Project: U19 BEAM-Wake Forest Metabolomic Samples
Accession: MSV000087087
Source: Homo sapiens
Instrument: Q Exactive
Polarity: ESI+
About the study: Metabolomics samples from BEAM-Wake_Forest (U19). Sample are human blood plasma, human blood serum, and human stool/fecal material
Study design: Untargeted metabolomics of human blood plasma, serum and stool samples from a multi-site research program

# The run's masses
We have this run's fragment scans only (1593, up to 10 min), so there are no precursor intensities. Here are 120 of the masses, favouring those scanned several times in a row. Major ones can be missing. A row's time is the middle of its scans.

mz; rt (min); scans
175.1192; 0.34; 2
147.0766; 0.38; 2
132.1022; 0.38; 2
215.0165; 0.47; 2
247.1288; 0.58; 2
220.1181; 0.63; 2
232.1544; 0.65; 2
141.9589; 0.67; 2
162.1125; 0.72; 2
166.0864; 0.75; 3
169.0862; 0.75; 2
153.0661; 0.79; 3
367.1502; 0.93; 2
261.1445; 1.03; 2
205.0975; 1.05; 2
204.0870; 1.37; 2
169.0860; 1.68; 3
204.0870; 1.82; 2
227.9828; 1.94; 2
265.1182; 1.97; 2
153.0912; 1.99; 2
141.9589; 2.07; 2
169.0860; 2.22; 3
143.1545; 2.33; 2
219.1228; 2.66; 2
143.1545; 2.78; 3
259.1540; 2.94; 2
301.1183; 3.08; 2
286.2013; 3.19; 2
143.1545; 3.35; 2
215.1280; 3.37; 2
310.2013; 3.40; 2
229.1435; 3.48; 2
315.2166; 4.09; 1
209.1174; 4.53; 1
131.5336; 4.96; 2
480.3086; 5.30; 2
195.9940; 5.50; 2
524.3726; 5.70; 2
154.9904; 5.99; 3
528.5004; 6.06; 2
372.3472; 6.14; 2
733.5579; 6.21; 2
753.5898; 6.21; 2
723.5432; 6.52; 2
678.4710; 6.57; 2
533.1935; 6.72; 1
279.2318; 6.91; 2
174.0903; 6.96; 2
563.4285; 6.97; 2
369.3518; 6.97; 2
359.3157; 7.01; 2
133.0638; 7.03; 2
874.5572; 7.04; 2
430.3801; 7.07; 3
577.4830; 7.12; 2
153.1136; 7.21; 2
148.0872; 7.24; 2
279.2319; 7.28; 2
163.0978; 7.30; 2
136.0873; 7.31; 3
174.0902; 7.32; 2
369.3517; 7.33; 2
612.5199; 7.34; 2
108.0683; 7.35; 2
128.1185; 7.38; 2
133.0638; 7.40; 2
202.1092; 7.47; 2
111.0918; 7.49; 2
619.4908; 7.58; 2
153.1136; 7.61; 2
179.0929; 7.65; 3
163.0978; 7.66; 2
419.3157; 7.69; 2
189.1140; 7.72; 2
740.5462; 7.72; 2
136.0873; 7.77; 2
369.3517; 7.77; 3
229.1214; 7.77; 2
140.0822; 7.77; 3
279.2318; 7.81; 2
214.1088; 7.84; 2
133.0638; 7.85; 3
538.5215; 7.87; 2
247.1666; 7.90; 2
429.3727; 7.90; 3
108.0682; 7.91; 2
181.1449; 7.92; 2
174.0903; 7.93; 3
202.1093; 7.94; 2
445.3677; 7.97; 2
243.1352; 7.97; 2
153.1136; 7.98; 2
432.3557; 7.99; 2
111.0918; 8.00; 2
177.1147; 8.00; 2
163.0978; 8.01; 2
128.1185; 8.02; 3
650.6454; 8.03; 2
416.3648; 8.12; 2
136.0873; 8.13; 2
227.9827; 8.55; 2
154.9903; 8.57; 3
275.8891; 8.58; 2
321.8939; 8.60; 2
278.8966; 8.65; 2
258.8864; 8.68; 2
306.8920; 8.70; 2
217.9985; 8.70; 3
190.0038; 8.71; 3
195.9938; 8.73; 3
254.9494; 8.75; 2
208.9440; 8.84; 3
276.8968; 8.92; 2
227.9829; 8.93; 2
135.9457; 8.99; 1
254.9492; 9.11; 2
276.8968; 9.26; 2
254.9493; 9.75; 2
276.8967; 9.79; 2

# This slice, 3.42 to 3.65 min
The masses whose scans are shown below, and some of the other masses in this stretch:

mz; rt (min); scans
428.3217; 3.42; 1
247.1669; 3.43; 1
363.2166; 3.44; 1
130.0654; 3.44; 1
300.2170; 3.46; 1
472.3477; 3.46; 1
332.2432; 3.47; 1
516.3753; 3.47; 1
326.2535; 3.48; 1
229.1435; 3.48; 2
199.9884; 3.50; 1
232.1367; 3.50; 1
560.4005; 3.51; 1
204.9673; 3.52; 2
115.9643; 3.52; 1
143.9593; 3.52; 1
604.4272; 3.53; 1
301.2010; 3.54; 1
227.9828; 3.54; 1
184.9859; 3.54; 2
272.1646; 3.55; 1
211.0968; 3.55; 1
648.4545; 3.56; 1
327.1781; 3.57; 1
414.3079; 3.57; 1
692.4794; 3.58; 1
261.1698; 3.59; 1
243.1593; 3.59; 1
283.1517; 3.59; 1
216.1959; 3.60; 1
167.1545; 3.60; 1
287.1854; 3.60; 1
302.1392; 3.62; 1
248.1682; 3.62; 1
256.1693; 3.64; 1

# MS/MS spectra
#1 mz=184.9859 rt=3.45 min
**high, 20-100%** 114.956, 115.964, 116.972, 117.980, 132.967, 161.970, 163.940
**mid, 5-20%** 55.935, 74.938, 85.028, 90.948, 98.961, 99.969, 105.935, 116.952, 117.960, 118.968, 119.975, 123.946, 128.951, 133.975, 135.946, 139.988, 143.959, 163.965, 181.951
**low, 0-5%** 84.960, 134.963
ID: Likely inorganic or metal-containing ion.

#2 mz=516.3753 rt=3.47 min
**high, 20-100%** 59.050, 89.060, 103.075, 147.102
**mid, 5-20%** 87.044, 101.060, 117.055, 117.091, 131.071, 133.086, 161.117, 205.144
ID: Best ion formula, uncertain: C24H54NO10+. A better scan would help confirm this.
Peaks:
- 205.144 C10H21O4+
- 161.117 C8H17O3+
- 147.102 C7H15O3+
- 133.086 C6H13O3+
- 131.071 C6H11O3+
- 117.091 C6H13O2+
- 117.055 C5H9O3+
- 103.075 C5H11O2+
- 101.060 C5H9O2+
- 89.060 C4H9O2+
- 87.044 C4H7O2+
- 59.050 C3H7O+

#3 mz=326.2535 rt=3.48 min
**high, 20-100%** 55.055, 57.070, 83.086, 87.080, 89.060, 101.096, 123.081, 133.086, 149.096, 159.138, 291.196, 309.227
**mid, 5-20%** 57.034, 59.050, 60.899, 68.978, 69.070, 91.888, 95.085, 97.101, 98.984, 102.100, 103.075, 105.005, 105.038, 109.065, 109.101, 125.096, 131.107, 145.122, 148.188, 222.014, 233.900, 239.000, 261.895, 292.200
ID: Likely formula C15H32O6 ([M+NH4]+, ion C15H36NO6+).
Chance of each structure for C15H32O6 [M+NH4]+:
- CCCCOCCOCCCOCCOCCOCCO (in silico) (0.12)
- not listed (0.88)
Peaks:
- 309.227 C15H33O6+ loss of NH3
- 159.138 C9H19O2+
- 149.096 C10H13O+
- 145.122 C8H17O2+
- 133.086 C6H13O3+
- 131.107 C7H15O2+
- 125.096 C8H13O+
- 123.081 C8H11O+
- 109.101 C8H13+
- 109.065 C7H9O+
- 103.075 C5H11O2+
- 101.096 C6H13O+
- 97.101 C7H13+
- 95.085 C7H11+
- 89.060 C4H9O2+
- 87.080 C5H11O+
- 83.086 C6H11+
- 69.070 C5H9+
- 59.050 C3H7O+
- 57.070 C4H9+
- 57.034 C3H5O+
- 55.055 C4H7+

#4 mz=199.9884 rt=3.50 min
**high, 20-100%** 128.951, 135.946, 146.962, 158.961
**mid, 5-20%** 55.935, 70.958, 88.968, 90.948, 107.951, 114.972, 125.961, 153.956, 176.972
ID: Likely inorganic or metal-containing ion.

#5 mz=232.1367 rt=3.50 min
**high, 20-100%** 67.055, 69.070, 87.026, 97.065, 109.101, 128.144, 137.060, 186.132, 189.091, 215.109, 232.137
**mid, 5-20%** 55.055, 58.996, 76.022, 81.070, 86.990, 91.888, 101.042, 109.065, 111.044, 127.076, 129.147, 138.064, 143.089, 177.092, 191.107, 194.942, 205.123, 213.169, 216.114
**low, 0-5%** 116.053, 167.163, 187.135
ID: Likely formula C11H21NO2S ([M+H]+, ion C11H22NO2S+).
Chance of each structure for C11H21NO2S [M+H]+:
- 2-heptyl-1,3-thiazolidine-4-carboxylic acid, CCCCCCCC1NC(C(=O)O)CS1 (0.48)
- not listed (0.52)
Peaks:
- 232.137 precursor
- 186.132 C10H20NS+ loss of CH2O2
- 143.089 C8H15S+ loss of C3H7NO2
- 128.144 C8H18N+
- 127.076 C7H11O2+
- 116.053 C5H10NS+
- 111.044 C6H7O2+
- 109.101 C8H13+
- 109.065 C7H9O+
- 101.042 C5H9S+
- 97.065 C6H9O+
- 87.026 C4H7S+
- 86.990 C3H3OS+
- 81.070 C6H9+
- 76.022 C2H6NS+
- 69.070 C5H9+
- 67.055 C5H7+
- 58.996 C2H3S+
- 55.055 C4H7+

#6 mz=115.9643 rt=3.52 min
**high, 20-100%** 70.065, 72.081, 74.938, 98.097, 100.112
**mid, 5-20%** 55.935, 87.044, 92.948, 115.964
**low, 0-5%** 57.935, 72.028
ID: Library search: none. Formula: undetermined.

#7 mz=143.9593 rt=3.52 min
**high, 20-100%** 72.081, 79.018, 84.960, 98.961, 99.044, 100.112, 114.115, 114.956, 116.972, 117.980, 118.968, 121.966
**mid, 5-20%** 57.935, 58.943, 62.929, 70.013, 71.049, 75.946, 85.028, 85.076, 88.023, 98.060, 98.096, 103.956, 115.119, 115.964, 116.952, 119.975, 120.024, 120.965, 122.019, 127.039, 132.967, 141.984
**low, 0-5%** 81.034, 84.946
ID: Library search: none. Formula: undetermined. Mass differences fit CO to 115.964.

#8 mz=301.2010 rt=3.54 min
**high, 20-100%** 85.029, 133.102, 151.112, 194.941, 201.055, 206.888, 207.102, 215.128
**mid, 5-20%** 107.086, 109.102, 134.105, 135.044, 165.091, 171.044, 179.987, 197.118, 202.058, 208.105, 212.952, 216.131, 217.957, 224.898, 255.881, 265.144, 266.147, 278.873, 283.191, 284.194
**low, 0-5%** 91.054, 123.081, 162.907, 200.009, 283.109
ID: Best ion formula, uncertain: C16H29O5+. A better scan would help confirm this. Much of the strong signal is not assigned to this ion.

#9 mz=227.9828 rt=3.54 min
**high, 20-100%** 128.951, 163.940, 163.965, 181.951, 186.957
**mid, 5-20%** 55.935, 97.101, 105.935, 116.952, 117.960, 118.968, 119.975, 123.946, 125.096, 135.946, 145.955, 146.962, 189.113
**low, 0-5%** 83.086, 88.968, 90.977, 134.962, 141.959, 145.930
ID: Reads as iron adduct ion (FeC6H8N2O4+).

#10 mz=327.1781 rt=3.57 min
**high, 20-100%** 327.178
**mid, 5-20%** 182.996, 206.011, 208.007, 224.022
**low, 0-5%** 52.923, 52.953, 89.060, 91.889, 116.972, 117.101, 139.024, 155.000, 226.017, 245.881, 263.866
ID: Best ion formula, uncertain: C15H28NaO6+. A better scan would help confirm this.

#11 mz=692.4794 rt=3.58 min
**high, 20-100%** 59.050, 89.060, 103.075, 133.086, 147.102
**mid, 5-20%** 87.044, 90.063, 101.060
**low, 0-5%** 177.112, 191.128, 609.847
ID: Likely formula C32H66O14 ([M+NH4]+, ion C32H70NO14+).
Peaks:
- 191.128 C9H19O4+
- 177.112 C8H17O4+
- 147.102 C7H15O3+
- 133.086 C6H13O3+
- 103.075 C5H11O2+
- 101.060 C5H9O2+
- 89.060 C4H9O2+
- 87.044 C4H7O2+
- 59.050 C3H7O+

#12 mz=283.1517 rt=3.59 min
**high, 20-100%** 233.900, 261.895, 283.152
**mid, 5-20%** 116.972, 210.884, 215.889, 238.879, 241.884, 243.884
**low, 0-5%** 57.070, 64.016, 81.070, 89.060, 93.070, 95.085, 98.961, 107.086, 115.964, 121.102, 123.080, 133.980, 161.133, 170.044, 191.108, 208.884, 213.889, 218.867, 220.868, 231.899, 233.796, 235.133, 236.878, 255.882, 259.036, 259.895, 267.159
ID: The ion is C13H24NaO5+. This ion alone may not settle the call. Much of the strong signal is not assigned to this ion.

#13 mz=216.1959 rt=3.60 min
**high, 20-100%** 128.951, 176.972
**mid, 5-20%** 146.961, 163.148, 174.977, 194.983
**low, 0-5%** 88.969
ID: The ion is C12H26NO2+. A better scan would help confirm this. Much of the strong signal is not assigned to this ion.

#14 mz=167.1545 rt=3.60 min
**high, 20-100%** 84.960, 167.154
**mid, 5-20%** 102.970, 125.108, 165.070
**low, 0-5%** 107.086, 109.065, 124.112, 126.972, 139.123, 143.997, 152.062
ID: Best ion formula, uncertain: C10H19N2+. This spectrum alone may not be enough to confirm it.

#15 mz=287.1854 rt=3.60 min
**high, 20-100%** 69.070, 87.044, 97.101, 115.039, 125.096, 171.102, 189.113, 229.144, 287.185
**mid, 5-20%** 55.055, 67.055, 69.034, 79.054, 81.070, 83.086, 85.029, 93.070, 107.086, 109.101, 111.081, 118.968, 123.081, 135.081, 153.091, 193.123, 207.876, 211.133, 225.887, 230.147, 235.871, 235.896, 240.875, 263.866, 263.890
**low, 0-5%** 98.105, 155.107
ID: Best ion formula, uncertain: C15H27O5+.
Peaks:
- 287.185 precursor
- 229.144 C12H21O4+ loss of C3H6O
- 211.133 C12H19O3+ loss of C3H8O2
- 193.123 C12H17O2+
- 189.113 C9H17O4+ loss of C6H10O
- 171.102 C9H15O3+
- 155.107 C9H15O2+
- 153.091 C9H13O2+
- 135.081 C9H11O+
- 125.096 C8H13O+
- 123.081 C8H11O+
- 115.039 C5H7O3+
- 111.081 C7H11O+
- 109.101 C8H13+
- 107.086 C8H11+
- 97.101 C7H13+
- 93.070 C7H9+
- 87.044 C4H7O2+
- 85.029 C4H5O2+
- 83.086 C6H11+
- 81.070 C6H9+
- 79.054 C6H7+
- 69.070 C5H9+
- 69.034 C4H5O+
- 67.055 C5H7+
- 55.055 C4H7+

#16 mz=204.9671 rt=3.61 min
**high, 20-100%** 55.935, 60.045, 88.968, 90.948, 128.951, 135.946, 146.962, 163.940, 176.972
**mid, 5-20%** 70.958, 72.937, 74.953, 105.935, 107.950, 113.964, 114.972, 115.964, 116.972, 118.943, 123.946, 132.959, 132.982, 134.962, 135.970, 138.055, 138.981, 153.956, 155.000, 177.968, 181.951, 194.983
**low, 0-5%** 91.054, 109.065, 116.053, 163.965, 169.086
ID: Likely inorganic or metal-containing ion.

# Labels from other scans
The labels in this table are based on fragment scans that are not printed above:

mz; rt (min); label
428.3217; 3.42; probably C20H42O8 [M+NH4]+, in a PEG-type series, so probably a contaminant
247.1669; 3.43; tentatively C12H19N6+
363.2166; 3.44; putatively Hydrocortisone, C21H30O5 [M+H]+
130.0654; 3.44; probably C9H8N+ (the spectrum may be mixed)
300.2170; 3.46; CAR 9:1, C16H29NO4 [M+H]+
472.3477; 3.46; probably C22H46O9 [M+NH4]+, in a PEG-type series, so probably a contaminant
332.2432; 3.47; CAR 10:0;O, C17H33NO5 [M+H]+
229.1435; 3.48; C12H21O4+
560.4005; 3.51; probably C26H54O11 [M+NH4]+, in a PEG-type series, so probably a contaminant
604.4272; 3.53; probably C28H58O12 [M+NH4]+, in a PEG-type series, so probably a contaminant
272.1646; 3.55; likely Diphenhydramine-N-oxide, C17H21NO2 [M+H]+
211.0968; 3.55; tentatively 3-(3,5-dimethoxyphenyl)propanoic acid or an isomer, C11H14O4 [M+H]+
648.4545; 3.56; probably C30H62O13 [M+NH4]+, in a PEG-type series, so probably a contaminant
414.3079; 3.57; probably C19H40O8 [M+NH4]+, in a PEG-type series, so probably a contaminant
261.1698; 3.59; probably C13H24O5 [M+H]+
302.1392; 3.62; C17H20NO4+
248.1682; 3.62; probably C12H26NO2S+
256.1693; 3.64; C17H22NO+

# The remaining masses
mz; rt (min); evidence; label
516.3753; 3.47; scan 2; tentatively C24H54NO10+, in a PEG-type series, so probably a contaminant
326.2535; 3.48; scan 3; probably C15H32O6 [M+NH4]+
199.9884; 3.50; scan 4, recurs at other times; probably an inorganic or metal-containing ion (perhaps background, or a peak's tail)
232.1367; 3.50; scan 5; probably C11H21NO2S [M+H]+
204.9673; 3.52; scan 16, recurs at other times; probably an inorganic or metal-containing ion (perhaps background, or a peak's tail)
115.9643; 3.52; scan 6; no label
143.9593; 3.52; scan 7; no label
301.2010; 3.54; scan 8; tentatively C16H29O5+ (the spectrum may be mixed)
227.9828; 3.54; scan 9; probably an iron adduct ion
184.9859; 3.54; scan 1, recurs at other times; probably an inorganic or metal-containing ion (perhaps background, or a peak's tail)
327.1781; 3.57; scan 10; tentatively C15H28NaO6+
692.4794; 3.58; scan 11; probably C32H66O14 [M+NH4]+, in a PEG-type series, so probably a contaminant
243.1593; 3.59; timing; probably [M+H-H2O]+ of the molecule that gives 261.1698 (C13H24O5)
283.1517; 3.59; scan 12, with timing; probably [M+Na]+ of the molecule that gives 261.1698 (C13H24O5)
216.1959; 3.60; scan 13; probably C12H26NO2+ (the spectrum may be mixed)
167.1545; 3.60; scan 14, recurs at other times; tentatively C10H19N2+ (perhaps background, or a peak's tail)
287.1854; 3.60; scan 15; tentatively C15H27O5+

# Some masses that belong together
- At 3.59 min, 3 masses probably come from one molecule, C13H24O5: 261.1698 [M+H]+, 283.1517 [M+Na]+ and 243.1593 [M+H-H2O]+.